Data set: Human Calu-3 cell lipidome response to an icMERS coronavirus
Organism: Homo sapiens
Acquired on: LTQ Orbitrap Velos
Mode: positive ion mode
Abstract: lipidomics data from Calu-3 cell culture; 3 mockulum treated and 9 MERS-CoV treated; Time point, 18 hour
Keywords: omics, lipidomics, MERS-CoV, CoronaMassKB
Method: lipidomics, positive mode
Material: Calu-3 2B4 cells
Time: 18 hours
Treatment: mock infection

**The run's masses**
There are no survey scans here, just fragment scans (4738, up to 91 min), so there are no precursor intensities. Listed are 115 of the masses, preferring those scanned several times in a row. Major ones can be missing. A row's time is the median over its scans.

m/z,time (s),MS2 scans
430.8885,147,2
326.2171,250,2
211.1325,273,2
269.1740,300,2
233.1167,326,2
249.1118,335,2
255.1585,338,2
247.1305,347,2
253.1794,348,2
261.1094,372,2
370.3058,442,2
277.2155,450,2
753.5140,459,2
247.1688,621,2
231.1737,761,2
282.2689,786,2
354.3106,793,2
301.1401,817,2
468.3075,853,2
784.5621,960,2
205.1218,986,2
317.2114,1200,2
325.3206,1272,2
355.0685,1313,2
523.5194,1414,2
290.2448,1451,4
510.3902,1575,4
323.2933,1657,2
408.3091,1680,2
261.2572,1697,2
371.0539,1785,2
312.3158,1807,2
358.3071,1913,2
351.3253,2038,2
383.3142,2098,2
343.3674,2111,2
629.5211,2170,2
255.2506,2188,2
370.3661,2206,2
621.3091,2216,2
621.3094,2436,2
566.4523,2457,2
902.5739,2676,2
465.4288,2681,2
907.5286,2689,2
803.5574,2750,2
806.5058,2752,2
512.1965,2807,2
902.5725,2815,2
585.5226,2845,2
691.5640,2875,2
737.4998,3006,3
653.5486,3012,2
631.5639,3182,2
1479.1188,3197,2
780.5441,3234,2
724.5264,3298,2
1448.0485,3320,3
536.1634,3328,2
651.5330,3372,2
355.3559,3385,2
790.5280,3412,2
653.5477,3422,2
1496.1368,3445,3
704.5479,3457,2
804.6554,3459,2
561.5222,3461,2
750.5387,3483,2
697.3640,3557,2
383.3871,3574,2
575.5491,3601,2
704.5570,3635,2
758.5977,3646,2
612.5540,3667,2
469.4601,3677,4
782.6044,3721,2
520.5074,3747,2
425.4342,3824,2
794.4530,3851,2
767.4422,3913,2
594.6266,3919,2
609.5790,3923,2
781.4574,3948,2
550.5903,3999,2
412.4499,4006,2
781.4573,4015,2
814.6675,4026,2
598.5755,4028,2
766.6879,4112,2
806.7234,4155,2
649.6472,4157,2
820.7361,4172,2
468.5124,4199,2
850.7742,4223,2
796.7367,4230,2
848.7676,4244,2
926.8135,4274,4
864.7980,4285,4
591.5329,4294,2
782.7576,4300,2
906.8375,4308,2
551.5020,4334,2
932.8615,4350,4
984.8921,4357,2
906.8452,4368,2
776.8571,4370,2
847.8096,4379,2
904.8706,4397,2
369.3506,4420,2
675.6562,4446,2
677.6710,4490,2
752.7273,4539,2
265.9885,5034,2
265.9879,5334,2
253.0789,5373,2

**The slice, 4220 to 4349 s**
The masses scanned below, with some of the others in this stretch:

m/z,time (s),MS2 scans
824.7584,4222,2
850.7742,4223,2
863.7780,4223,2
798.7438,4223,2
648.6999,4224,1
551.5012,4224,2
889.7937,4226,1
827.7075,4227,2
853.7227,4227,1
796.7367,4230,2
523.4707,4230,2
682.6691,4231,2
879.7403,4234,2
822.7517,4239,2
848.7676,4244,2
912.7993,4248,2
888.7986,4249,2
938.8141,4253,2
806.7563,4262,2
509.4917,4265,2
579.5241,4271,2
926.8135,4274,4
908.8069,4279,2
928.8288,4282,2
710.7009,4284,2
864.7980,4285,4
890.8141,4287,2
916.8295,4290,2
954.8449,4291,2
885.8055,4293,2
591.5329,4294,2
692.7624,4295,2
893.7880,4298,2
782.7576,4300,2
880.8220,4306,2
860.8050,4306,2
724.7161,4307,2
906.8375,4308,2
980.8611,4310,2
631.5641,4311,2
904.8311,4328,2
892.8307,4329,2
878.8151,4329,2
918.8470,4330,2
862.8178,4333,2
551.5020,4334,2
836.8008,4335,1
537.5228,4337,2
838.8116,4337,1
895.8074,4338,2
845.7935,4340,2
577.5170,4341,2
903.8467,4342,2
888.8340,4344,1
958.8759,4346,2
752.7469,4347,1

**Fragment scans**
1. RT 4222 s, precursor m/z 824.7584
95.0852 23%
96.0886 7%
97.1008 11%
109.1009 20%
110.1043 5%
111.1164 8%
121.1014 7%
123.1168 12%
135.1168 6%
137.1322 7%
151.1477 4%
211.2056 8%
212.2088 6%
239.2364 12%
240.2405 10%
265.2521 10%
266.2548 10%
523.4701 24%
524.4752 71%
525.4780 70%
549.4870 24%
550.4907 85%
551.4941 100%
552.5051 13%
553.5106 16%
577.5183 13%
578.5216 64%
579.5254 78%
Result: Ion formula probably C51H100NO6+. The selected precursor is its M+2 isotope peak.

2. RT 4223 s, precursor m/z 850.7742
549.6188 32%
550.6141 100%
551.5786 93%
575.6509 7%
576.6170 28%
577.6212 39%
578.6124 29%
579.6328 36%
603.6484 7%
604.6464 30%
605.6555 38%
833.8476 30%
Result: Ion formula probably C53H102NO6+. The selected precursor is its M+2 isotope peak.

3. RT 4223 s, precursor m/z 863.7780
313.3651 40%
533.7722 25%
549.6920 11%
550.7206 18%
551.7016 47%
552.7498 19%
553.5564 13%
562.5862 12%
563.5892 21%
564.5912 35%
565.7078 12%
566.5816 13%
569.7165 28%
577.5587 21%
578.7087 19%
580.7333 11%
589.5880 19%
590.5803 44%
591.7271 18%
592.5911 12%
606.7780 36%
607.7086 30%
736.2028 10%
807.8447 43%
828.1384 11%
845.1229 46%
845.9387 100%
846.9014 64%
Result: Ion formula probably C53H103N2O6+. This ion alone may not settle the call.

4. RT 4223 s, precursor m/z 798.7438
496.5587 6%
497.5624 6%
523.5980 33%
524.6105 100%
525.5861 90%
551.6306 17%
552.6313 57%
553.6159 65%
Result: Ion formula probably C49H98NO6+. The selected precursor is its M+2 isotope peak.

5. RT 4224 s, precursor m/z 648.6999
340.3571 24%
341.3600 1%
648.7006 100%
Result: Tentatively N-docosyldocosanamide, CCCCCCCCCCCCCCCCCCCCCCNC(=O)CCCCCCCCCCCCCCCCCCCCC or a related isomer (C44H89NO, [M+H]+). Confidence 0.51.
Peak formulas, by exact mass: 648.7006 C44H90NO+ (precursor); 340.3571 C22H46NO+

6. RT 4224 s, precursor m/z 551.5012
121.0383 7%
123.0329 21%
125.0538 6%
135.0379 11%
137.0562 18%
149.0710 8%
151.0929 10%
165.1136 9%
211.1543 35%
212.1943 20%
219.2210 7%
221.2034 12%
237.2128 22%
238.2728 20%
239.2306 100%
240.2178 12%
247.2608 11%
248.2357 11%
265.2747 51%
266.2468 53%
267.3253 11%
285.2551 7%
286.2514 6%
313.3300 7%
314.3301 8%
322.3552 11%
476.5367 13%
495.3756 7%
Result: Ion formula probably C35H67O4+. A better scan would help confirm this. Much of the strong signal is not assigned to this ion.

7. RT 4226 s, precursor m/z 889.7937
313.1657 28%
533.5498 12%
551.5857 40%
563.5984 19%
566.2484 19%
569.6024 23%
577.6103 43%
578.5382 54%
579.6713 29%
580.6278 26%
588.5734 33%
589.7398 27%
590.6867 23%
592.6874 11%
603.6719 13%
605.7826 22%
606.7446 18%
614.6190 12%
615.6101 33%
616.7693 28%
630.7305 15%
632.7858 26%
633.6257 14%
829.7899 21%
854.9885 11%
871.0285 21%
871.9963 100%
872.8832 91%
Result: Ion formula probably C55H105N2O6+. This ion alone may not settle the call.

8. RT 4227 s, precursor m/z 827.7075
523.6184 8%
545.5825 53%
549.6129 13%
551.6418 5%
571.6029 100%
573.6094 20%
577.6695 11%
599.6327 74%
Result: Ion formula C51H96NaO6+; adduct and structure open. A better scan would help confirm this.

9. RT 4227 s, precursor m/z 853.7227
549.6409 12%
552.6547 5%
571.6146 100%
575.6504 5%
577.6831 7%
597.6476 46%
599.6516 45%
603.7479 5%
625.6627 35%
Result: Likely formula C53H98O6 ([M+Na]+, ion C53H98NaO6+). A better scan would help confirm this. Confidence 0.90.
Peak formulas, by exact mass: 575.6504 C41H83+

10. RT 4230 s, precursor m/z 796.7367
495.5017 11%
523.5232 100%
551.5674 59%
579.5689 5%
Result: Ion formula C49H98NO6+; adduct and structure open. A better scan would help confirm this. Much of the strong signal is not assigned to this ion.

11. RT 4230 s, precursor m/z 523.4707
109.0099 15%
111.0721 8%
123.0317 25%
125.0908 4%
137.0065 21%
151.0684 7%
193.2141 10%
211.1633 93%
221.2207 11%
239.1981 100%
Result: Ion formula C33H63O4+; adduct and structure open. A better scan would help confirm this. Much of the strong signal is not assigned to this ion.

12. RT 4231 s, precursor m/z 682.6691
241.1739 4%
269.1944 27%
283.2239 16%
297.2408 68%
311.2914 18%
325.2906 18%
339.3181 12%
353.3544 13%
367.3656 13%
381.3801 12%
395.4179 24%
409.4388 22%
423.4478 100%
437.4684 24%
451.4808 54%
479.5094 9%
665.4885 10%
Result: Ion formula probably C43H88NO4+. Much of the strong signal is not assigned to this ion.

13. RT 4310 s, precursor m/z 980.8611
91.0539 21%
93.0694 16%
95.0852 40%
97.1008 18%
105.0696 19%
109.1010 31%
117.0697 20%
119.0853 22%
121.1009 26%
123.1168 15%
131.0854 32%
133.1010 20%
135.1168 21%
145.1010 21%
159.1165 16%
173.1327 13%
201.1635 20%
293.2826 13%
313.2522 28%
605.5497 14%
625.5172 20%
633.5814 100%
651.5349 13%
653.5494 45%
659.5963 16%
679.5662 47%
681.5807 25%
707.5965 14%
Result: [M+NH4]+ of TG 60:6, C63H110O6 (rule-based lipid annotation). Only the total of carbons and double bonds is known.
Peak formulas, by exact mass: 707.5965 C47H79O4+; 681.5807 C45H77O4+; 679.5662 C45H75O4+; 659.5963 C43H79O4+; 653.5494 C43H73O4+; 651.5349 C43H71O4+; 633.5814 C41H77O4+; 625.5172 C41H69O4+; 605.5497 C39H73O4+; 313.2522 C22H33O+; 293.2826 C20H37O+; 201.1635 C15H21+; 173.1327 C13H17+; 159.1165 C12H15+; 145.1010 C11H13+; 135.1168 C10H15+; 133.1010 C10H13+; 131.0854 C10H11+; 123.1168 C9H15+; 121.1009 C9H13+; 119.0853 C9H11+; 117.0697 C9H9+; 109.1010 C8H13+; 105.0696 C8H9+; 97.1008 C7H13+; 95.0852 C7H11+; 93.0694 C7H9+; 91.0539 C7H7+

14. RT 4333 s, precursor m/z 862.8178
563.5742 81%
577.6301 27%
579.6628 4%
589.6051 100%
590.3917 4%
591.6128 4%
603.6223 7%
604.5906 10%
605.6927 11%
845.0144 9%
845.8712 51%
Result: Ion formula probably C55H108NO5+. A better scan would help confirm this.

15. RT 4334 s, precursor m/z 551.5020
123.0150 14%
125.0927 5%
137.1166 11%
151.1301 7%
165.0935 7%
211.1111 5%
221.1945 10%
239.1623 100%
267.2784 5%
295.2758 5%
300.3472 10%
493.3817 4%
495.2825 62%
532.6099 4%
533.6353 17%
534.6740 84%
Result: Ion formula probably C35H67O4+.

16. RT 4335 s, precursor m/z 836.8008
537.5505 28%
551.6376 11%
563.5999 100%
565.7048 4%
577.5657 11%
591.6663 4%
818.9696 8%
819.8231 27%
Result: Ion formula probably C53H106NO5+. A better scan would help confirm this. Confidence 0.78.

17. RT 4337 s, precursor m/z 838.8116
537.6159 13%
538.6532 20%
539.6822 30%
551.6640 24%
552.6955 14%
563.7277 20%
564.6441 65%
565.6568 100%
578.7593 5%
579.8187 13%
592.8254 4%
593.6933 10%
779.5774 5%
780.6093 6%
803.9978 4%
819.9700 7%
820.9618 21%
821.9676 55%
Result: Ion formula probably C53H106NO5+. The selected precursor is its M+2 isotope peak.

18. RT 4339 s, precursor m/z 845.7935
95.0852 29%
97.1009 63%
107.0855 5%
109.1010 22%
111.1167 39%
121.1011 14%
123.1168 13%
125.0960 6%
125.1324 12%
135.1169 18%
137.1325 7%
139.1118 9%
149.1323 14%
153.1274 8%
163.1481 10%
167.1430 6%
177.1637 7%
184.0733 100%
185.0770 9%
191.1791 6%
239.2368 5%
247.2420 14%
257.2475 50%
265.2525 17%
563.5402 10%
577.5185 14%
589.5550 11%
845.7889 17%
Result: Fragments with one fitting formula: 167.1430 C11H19O+, 163.1481 C12H19+, 153.1274 C10H17O+, 149.1323 C11H17+, 139.1118 C9H15O+, 137.1325 C10H17+, 135.1169 C10H15+, 125.1324 C9H17+, 125.0960 C8H13O+, 123.1168 C9H15+, 121.1011 C9H13+, 111.1167 C8H15+, 109.1010 C8H13+, 107.0855 C8H11+, 97.1009 C7H13+, 95.0852 C7H11+.

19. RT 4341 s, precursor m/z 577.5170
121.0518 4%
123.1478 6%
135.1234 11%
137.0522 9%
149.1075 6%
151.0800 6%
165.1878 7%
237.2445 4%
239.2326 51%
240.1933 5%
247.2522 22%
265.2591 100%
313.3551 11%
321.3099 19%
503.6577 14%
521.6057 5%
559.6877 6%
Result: Ion formula probably C37H69O4+. A better scan would help confirm this. Much of the strong signal is not assigned to this ion.

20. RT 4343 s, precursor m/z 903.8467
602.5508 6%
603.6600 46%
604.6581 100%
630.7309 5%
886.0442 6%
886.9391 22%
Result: Ion formula probably C57H111N2O5+. This ion alone may not settle the call.

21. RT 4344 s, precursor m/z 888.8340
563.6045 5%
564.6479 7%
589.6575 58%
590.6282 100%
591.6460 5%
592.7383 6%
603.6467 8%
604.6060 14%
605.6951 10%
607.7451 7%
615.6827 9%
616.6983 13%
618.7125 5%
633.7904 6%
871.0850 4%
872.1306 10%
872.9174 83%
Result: Ion formula probably C57H110NO5+. A better scan would help confirm this.

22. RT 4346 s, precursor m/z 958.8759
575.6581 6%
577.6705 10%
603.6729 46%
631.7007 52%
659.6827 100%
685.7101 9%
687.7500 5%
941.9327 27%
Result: Ion formula probably C61H116NO6+. A better scan would help confirm this.

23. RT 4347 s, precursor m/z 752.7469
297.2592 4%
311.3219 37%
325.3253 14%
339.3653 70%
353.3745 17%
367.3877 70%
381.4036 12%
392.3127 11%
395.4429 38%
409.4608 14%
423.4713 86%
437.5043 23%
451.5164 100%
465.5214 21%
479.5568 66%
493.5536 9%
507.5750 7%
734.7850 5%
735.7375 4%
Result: Ion formula probably C48H98NO4+. A better scan would help confirm this. Much of the strong signal is not assigned to this ion.

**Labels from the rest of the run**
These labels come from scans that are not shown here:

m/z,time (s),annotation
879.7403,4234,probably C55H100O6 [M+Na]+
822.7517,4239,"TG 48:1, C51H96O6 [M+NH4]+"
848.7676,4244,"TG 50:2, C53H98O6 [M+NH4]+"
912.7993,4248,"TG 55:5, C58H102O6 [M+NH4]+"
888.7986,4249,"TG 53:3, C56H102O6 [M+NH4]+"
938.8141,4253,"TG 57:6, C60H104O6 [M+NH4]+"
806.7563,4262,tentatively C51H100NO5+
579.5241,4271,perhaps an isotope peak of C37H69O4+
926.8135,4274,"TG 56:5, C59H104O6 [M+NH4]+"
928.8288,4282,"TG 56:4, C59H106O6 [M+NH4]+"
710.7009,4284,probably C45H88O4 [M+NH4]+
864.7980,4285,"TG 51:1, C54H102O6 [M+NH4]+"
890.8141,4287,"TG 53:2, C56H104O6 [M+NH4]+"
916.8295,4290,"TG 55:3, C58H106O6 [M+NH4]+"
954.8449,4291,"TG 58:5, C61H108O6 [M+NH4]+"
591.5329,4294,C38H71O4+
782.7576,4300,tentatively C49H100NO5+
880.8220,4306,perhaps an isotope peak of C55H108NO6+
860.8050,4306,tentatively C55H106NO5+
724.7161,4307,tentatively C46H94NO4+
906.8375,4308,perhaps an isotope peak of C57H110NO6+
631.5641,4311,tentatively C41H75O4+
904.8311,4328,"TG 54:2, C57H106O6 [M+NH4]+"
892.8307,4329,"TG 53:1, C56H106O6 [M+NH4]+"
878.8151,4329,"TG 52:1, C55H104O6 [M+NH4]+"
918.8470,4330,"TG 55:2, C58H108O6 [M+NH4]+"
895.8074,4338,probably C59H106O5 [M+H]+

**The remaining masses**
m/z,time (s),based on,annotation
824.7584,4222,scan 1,perhaps an isotope peak of C51H100NO6+
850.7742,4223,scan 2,perhaps an isotope peak of C53H102NO6+
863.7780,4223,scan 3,tentatively C53H103N2O6+
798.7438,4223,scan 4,perhaps an isotope peak of C49H98NO6+
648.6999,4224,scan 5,"tentatively N-docosyldocosanamide or an isomer, C44H89NO [M+H]+"
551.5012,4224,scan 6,tentatively C35H67O4+ (the spectrum may be mixed)
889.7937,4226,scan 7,tentatively C55H105N2O6+
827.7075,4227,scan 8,probably C51H96NaO6+
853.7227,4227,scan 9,probably C53H98O6 [M+Na]+
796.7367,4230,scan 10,probably C49H98NO6+ (the spectrum may be mixed)
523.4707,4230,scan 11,probably C33H63O4+ (the spectrum may be mixed)
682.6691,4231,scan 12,tentatively C43H88NO4+ (the spectrum may be mixed)
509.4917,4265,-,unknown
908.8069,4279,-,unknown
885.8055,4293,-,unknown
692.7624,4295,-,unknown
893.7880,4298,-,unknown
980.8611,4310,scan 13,"TG 60:6, C63H110O6 [M+NH4]+"
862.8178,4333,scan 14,tentatively C55H108NO5+
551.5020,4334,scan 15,tentatively C35H67O4+
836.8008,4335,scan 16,tentatively C53H106NO5+
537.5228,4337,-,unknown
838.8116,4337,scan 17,perhaps an isotope peak of C53H106NO5+
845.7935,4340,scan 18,unknown
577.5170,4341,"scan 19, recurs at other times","tentatively C37H69O4+ (the spectrum may be mixed) (perhaps background, or a peak's tail)"
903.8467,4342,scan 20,tentatively C57H111N2O5+
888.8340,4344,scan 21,tentatively C57H110NO5+
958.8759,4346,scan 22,tentatively C61H116NO6+
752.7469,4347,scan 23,tentatively C48H98NO4+ (the spectrum may be mixed)